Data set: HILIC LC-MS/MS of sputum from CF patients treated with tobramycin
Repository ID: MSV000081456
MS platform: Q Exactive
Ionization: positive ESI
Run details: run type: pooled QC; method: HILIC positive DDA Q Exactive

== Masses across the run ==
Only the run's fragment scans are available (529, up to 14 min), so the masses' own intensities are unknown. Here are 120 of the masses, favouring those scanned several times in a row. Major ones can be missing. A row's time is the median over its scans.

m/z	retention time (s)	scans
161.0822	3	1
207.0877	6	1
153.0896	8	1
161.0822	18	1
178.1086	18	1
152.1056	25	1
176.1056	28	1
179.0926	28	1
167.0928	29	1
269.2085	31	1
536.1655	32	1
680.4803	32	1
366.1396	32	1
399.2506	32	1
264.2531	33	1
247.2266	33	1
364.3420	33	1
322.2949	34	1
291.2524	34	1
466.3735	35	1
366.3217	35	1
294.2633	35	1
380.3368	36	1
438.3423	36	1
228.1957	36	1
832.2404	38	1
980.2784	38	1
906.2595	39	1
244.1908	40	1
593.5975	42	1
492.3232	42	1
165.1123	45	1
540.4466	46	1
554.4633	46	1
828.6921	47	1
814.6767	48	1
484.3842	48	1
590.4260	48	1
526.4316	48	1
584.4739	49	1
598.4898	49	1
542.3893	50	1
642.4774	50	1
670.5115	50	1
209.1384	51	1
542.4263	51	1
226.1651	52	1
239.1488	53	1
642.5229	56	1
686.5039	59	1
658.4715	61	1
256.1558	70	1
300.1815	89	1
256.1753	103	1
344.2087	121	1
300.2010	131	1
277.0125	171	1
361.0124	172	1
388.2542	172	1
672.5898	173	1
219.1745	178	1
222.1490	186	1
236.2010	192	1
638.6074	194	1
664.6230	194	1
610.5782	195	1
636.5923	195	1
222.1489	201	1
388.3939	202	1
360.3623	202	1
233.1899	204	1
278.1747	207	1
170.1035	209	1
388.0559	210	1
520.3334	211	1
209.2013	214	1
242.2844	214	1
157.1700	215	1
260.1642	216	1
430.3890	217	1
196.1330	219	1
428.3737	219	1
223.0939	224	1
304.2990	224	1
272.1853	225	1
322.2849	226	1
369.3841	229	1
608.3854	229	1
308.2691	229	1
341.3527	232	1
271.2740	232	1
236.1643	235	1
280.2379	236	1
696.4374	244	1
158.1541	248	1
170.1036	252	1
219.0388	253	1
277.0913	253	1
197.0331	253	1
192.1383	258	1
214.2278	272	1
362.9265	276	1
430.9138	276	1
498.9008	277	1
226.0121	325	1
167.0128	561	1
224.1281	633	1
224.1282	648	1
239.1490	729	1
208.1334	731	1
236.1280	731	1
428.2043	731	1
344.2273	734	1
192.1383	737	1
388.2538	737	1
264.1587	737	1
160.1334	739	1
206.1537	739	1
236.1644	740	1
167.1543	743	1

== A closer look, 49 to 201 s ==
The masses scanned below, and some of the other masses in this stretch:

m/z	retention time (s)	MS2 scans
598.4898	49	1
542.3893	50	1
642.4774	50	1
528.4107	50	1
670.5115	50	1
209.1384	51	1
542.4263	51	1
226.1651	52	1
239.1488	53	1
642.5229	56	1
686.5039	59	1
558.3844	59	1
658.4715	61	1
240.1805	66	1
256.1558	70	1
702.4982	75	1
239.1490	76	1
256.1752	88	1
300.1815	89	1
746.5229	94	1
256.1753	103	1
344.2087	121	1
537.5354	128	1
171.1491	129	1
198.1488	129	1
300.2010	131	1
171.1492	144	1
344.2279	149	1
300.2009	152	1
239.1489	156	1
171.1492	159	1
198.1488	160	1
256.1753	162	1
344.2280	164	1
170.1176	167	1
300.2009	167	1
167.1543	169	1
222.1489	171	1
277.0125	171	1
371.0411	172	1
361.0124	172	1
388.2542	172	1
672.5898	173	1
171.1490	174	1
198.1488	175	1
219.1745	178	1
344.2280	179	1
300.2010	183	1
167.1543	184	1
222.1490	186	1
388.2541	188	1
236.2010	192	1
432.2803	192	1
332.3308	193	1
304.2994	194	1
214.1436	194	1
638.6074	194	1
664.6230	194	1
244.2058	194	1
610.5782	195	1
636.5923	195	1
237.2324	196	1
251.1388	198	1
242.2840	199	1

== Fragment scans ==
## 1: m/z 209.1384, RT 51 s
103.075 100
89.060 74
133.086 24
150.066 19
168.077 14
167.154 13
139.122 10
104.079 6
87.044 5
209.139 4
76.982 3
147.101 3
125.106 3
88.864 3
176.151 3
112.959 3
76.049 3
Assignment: [M+H]+ of C9H20O5, probably COCCOCCOCCOCCO. Likely class: Organooxygen compounds.
Annotated peaks:
87.044 C4H7O2+
89.060 C4H9O2+
103.075 C5H11O2+ (*CCOCCOC)
133.086 C6H13O3+ loss of C3H8O2
209.139 precursor
Ranked candidates for C9H20O5 [M+H]+:
COCCOCCOCCOCCO, p=0.80
something else, p=0.20

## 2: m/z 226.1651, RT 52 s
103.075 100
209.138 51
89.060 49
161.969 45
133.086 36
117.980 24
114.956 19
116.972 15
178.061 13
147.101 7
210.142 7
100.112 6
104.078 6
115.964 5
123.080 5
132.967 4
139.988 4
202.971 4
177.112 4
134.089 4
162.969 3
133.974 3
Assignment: Elutes with scan 1, and together they fit one molecule, C9H20O5, as [M+H]+ there and [M+NH4]+ here. [M+NH4]+ of C9H20O5; a weak lead is COCCOCCOCCOCCO or something close to it. Likely class: Organooxygen compounds.
Annotated peaks:
89.060 C4H9O2+
103.075 C5H11O2+
123.080 C8H11O+
133.086 C6H13O3+
147.101 C7H15O3+
209.138 C9H21O5+ loss of NH3
Ranked candidates for C9H20O5 [M+NH4]+:
COCCOCCOCCOCCO, p=0.42
something else, p=0.58

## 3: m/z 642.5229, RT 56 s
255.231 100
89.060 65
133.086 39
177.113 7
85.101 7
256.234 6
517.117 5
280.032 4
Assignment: Fragments with one fitting formula: 133.086 C6H13O3+, 89.060 C4H9O2+, 85.101 C6H13+. Commonly read as 133.086 (polyethylene glycol unit), 89.060 (polyethylene glycol unit), though other structures fit.

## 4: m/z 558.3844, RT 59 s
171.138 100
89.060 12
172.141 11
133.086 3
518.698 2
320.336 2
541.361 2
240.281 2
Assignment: [M+NH4]+ of C26H52O11, probably CCCCCCCC(=O)OCCOCCOCCOCCOCCOCCOCCOCCOCCO. Likely class: Fatty Acyls.
Annotated peaks:
89.060 C4H9O2+ (*CCOCCO)
171.138 C10H19O2+ (*CCOC(=O)CCCCCCC)
Ranked candidates for C26H52O11 [M+NH4]+:
CCCCCCCC(=O)OCCOCCOCCOCCOCCOCCOCCOCCOCCO, p=0.74
CCCCC(CC)C(=O)OCCOCCOCCOCCOCCOCCOCCOCCOCCO, p=0.05
something else, p=0.21

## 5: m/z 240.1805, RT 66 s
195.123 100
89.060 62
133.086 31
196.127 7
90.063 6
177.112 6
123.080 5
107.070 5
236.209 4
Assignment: [M+NH4]+ of C10H22O5, probably 3,6,9,12-Tetraoxatetradecan-1-ol, CCOCCOCCOCCOCCO. Likely class: Organooxygen compounds.
Annotated peaks:
89.060 C4H9O2+
107.070 C4H11O3+ (*OCCOCCO)
123.080 C8H11O+
177.112 C8H17O4+
195.123 C8H19O5+ loss of C2H7N
Ranked candidates for C10H22O5 [M+NH4]+:
3,6,9,12-Tetraoxatetradecan-1-ol, CCOCCOCCOCCOCCO, p=0.73
something else, p=0.27

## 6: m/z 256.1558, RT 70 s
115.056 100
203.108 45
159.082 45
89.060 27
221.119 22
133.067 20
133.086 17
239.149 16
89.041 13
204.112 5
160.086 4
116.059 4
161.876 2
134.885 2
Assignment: Neutral losses: H2O + NH3 to 221.119. Fragments with one fitting formula: 133.086 C6H13O3+, 89.060 C4H9O2+. Commonly read as 133.086 (polyethylene glycol unit), 89.060 (polyethylene glycol unit), though other structures fit.

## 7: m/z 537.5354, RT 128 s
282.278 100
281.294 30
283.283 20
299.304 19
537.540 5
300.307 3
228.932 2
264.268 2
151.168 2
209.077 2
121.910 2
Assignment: Likely formula C34H68N2O2 ([M+H]+, ion C34H69N2O2+). Likely class: Fatty Acyls.
Annotated peaks:
281.294 C18H37N2+
282.278 C18H36NO+
537.540 precursor
Ranked candidates for C34H68N2O2 [M+H]+:
N-[2-(hexadecanoylamino)ethyl]hexadecanamide, CCCCCCCCCCCCCCCC(=O)NCCNC(=O)CCCCCCCCCCCCCCC, p=0.61
something else, p=0.39

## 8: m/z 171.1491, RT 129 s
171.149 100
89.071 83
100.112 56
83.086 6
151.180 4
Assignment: Likely formula C9H18N2O ([M+H]+, ion C9H19N2O+).
Annotated peaks:
83.086 C6H11+ loss of C3H8N2O
89.071 C3H9N2O+ loss of C6H10
100.112 C6H14N+ loss of C3H5NO
171.149 precursor
Ranked candidates for C9H18N2O [M+H]+:
1-Cyclohexyl-3-ethylurea, CCNC(=O)NC1CCCCC1, p=0.17
2-amino-N-cyclohexylpropanamide, CC(N)C(=O)NC1CCCCC1, p=0.07
something else, p=0.76

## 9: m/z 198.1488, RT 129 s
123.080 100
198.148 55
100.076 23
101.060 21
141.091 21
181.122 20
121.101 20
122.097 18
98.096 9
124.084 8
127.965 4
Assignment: The ion is C11H20NO2+.
Annotated peaks:
98.096 C6H12N+
100.076 C5H10NO+ loss of C6H10O
101.060 C5H9O2+ loss of C6H11N
121.101 C9H13+ loss of C2H7NO2
122.097 C8H12N+ loss of C3H8O2
123.080 C8H11O+ loss of C3H9NO
141.091 C8H13O2+ loss of C3H7N
181.122 C11H17O2+ loss of NH3
198.148 precursor

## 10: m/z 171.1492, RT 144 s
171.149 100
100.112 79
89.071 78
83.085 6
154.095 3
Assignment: Likely formula C9H18N2O ([M+H]+, ion C9H19N2O+).
Annotated peaks:
83.085 C6H11+ loss of C3H8N2O
89.071 C3H9N2O+ loss of C6H10
100.112 C6H14N+ loss of C3H5NO
171.149 precursor
Ranked candidates for C9H18N2O [M+H]+:
1-Cyclohexyl-3-ethylurea, CCNC(=O)NC1CCCCC1, p=0.17
2-amino-N-cyclohexylpropanamide, CC(N)C(=O)NC1CCCCC1, p=0.07
something else, p=0.76

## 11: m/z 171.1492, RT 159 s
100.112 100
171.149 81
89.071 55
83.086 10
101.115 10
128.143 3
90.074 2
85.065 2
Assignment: Likely formula C9H18N2O ([M+H]+, ion C9H19N2O+).
Annotated peaks:
83.086 C6H11+ loss of C3H8N2O
89.071 C3H9N2O+ loss of C6H10
100.112 C6H14N+ loss of C3H5NO
171.149 precursor
Ranked candidates for C9H18N2O [M+H]+:
1-Cyclohexyl-3-ethylurea, CCNC(=O)NC1CCCCC1, p=0.17
2-amino-N-cyclohexylpropanamide, CC(N)C(=O)NC1CCCCC1, p=0.07
something else, p=0.76

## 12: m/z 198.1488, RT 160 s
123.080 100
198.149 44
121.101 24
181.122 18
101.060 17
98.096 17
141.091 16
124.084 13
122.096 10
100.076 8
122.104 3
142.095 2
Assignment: The ion is C11H20NO2+.
Annotated peaks:
98.096 C6H12N+
100.076 C5H10NO+ loss of C6H10O
101.060 C5H9O2+ loss of C6H11N
121.101 C9H13+ loss of C2H7NO2
122.096 C8H12N+ loss of C3H8O2
123.080 C8H11O+ loss of C3H9NO
141.091 C8H13O2+ loss of C3H7N
181.122 C11H17O2+ loss of NH3
198.149 precursor

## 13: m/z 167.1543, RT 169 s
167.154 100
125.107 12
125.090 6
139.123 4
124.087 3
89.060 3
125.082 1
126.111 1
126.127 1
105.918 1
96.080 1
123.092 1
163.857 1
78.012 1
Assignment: The ion is C10H19N2+.
Annotated peaks:
96.080 C6H10N+ loss of C4H9N
123.092 C7H11N2+ loss of C3H8
125.107 C7H13N2+ loss of C3H6
126.127 C8H16N+ loss of C2H3N
139.123 C8H15N2+ loss of C2H4
167.154 precursor

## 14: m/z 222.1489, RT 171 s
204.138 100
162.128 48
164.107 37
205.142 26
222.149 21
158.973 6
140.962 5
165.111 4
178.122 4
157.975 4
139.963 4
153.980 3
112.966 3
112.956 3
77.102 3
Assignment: The ion is C13H20NO2+.
Annotated peaks:
162.128 C11H16N+ loss of C2H4O2
164.107 C10H14NO+ loss of C3H6O
178.122 C11H16NO+ loss of C2H4O
204.138 C13H18NO+ loss of H2O
222.149 precursor

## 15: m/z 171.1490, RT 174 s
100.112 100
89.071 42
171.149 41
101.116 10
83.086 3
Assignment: Likely formula C9H18N2O ([M+H]+, ion C9H19N2O+).
Annotated peaks:
89.071 C3H9N2O+ loss of C6H10
100.112 C6H14N+ loss of C3H5NO
171.149 precursor
Ranked candidates for C9H18N2O [M+H]+:
1-Cyclohexyl-3-ethylurea, CCNC(=O)NC1CCCCC1, p=0.16
2-amino-N-cyclohexylpropanamide, CC(N)C(=O)NC1CCCCC1, p=0.07
something else, p=0.77

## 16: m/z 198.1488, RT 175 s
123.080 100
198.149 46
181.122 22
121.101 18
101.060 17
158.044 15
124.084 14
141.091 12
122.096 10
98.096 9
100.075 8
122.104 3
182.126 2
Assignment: The ion is C11H20NO2+.
Annotated peaks:
98.096 C6H12N+
100.075 C5H10NO+ loss of C6H10O
101.060 C5H9O2+ loss of C6H11N
121.101 C9H13+ loss of C2H7NO2
122.096 C8H12N+ loss of C3H8O2
123.080 C8H11O+ loss of C3H9NO
141.091 C8H13O2+ loss of C3H7N
181.122 C11H17O2+ loss of NH3
198.149 precursor

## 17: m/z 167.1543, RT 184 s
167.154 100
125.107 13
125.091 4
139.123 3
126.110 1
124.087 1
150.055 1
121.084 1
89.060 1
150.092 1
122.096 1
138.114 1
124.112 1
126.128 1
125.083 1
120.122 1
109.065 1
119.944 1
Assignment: The ion is C10H19N2+.
Annotated peaks:
122.096 C8H12N+ loss of C2H7N
124.112 C8H14N+ loss of C2H5N
125.107 C7H13N2+ loss of C3H6
126.128 C8H16N+ loss of C2H3N
139.123 C8H15N2+ loss of C2H4
167.154 precursor

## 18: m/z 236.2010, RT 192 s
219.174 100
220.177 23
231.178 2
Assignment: The ion is C15H26NO+.
Annotated peaks:
219.174 C15H23O+ loss of NH3

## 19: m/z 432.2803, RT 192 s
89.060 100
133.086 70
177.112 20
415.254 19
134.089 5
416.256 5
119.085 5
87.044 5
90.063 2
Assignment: [M+NH4]+ of C18H38O10, probably Nonaethylene glycol, OCCOCCOCCOCCOCCOCCOCCOCCOCCO. Likely class: Organooxygen compounds.
Annotated peaks:
87.044 C4H7O2+
89.060 C4H9O2+ (*CCOCCO)
119.085 C9H11+
133.086 C6H13O3+ (*CCOCCOCCO)
177.112 C8H17O4+ (*CCOCCOCCOCCO)
415.254 C18H39O10+ loss of NH3
Ranked candidates for C18H38O10 [M+NH4]+:
Nonaethylene glycol, OCCOCCOCCOCCOCCOCCOCCOCCOCCO, p=0.88
something else, p=0.12

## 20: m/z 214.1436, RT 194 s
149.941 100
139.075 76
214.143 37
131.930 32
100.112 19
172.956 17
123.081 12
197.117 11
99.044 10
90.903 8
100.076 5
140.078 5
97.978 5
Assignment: Ion formula probably C11H20NO3+. The call may need more than this one scan.

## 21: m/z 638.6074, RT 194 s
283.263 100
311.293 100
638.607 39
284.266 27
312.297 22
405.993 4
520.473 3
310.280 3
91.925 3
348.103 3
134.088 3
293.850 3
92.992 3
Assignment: Ion formula probably C40H80NO4+.
Annotated peaks:
283.263 C18H35O2+
311.293 C20H39O2+
638.607 precursor

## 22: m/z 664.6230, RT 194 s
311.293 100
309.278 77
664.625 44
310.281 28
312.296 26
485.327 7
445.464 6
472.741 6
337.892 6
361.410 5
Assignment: Ranked ion formulas (unconfirmed): C42H82NO4+, score 0.65. If C42H82NO4+: assigned product ions: 311.293 C20H39O2+, 309.278 C20H37O2+.

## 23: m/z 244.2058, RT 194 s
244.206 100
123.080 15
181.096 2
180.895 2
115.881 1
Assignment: Ion formula probably C17H26N+.

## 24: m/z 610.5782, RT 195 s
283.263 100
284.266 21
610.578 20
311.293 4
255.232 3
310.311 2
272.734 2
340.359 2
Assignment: Ion formula probably C38H76NO4+.
Annotated peaks:
283.263 C18H35O2+
610.578 precursor
Ranked candidates for C38H76NO4 [M]+:
bis(2-hexadecanoyloxyethyl)-dimethylazanium, CCCCCCCCCCCCCCCC(=O)OCC[N+](C)(C)CCOC(=O)CCCCCCCCCCCCCCC, p=0.36
something else, p=0.64

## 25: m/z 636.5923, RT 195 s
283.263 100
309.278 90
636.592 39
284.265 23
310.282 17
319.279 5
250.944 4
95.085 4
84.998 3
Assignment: Likely formula C40H78NO4 ([M]+, ion C40H78NO4+). Likely class: Fatty Acyls.
Annotated peaks:
283.263 C18H35O2+
309.278 C20H37O2+
636.592 precursor
Ranked candidates for C40H78NO4 [M]+:
CCCCCCCCC=CCCCCCCCC(=O)OCC[N+](C)(C)CCOC(=O)CCCCCCCCCCCCCCC (in silico), p=0.21
something else, p=0.79

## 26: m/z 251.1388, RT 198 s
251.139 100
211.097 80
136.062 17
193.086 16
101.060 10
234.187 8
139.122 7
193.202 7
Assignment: Fragments with one fitting formula: 101.060 C5H9O2+.

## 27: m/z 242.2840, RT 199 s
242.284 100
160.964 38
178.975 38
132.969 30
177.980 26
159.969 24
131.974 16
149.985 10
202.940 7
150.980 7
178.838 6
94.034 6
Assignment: Reads as inorganic or metal-containing ion.

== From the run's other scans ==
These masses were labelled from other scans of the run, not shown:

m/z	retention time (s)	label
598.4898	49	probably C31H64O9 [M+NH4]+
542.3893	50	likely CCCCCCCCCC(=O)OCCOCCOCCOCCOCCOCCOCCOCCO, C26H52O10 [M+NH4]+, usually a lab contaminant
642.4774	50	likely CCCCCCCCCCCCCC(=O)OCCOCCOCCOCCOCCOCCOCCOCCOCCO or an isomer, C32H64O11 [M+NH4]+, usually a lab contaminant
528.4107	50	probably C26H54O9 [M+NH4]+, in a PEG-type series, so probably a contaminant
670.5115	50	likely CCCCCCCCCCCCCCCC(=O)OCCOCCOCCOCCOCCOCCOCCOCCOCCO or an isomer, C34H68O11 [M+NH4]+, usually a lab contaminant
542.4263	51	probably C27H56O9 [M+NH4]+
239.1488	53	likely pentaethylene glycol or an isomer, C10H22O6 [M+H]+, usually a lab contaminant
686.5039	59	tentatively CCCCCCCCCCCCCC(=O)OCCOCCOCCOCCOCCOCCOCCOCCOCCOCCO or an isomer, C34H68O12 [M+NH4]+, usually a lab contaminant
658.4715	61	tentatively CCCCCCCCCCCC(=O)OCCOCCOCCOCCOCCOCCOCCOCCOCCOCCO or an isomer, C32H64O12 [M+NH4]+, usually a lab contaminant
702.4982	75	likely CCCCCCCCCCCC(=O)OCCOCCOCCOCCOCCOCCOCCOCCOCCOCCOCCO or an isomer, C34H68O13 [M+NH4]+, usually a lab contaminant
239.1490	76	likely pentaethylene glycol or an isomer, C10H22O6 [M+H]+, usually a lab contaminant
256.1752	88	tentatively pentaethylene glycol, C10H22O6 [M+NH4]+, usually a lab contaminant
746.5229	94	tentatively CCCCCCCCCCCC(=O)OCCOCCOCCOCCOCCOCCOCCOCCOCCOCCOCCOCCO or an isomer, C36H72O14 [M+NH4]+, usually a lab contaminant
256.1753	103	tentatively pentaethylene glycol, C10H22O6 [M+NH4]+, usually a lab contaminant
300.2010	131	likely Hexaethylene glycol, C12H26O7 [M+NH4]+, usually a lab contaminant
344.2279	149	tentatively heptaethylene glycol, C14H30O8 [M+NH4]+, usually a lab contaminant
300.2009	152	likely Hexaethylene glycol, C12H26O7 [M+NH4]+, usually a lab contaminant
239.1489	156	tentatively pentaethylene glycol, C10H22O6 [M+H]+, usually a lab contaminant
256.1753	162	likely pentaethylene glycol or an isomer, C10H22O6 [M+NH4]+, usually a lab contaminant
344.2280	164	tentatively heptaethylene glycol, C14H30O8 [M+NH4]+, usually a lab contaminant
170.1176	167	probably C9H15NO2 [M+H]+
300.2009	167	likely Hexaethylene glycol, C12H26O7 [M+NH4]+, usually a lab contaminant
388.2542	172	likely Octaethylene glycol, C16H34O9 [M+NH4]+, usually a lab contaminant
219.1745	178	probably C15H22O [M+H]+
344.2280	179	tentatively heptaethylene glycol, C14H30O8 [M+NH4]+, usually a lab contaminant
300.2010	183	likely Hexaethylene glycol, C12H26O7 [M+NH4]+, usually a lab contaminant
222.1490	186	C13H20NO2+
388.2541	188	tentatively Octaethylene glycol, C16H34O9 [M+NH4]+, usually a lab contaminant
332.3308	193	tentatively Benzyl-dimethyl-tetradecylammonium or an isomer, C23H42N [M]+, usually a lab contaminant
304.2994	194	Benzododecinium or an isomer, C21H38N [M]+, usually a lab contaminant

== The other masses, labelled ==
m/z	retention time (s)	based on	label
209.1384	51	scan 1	likely COCCOCCOCCOCCO, C9H20O5 [M+H]+, usually a lab contaminant
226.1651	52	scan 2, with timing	probably [M+NH4]+ of the molecule that gives 209.1384 (likely COCCOCCOCCOCCO), usually a lab contaminant
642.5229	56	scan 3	unlabelled
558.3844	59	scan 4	likely CCCCCCCC(=O)OCCOCCOCCOCCOCCOCCOCCOCCOCCO, C26H52O11 [M+NH4]+, usually a lab contaminant
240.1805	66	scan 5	likely 3,6,9,12-Tetraoxatetradecan-1-ol, C10H22O5 [M+NH4]+, usually a lab contaminant
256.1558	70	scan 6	unlabelled
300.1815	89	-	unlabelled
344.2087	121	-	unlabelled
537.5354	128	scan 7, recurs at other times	probably C34H68N2O2 [M+H]+ (perhaps background, or a peak's tail)
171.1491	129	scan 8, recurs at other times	probably C9H18N2O [M+H]+ (perhaps background, or a peak's tail)
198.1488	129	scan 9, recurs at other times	C11H20NO2+ (perhaps background, or a peak's tail)
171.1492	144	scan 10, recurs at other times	probably C9H18N2O [M+H]+ (perhaps background, or a peak's tail)
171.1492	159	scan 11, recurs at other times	probably C9H18N2O [M+H]+ (perhaps background, or a peak's tail)
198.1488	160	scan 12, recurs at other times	C11H20NO2+ (perhaps background, or a peak's tail)
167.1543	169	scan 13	C10H19N2+
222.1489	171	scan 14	C13H20NO2+
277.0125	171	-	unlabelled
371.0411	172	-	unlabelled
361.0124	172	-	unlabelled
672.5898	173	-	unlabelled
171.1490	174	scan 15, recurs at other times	probably C9H18N2O [M+H]+ (perhaps background, or a peak's tail)
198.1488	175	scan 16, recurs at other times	C11H20NO2+ (perhaps background, or a peak's tail)
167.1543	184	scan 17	C10H19N2+
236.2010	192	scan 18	C15H26NO+
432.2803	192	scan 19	likely Nonaethylene glycol, C18H38O10 [M+NH4]+, usually a lab contaminant
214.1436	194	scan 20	tentatively C11H20NO3+
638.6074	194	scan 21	tentatively C40H80NO4+
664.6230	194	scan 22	unlabelled
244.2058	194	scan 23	tentatively C17H26N+
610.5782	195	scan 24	tentatively C38H76NO4+
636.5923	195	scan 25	probably C40H78NO4 [M]+
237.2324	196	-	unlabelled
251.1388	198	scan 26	unlabelled
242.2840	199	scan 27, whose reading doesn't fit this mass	unlabelled

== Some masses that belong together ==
- At 51 s, 2 masses probably come from one molecule, likely COCCOCCOCCOCCO (C9H20O5), usually a lab contaminant: 209.1384 [M+H]+ and 226.1651 [M+NH4]+.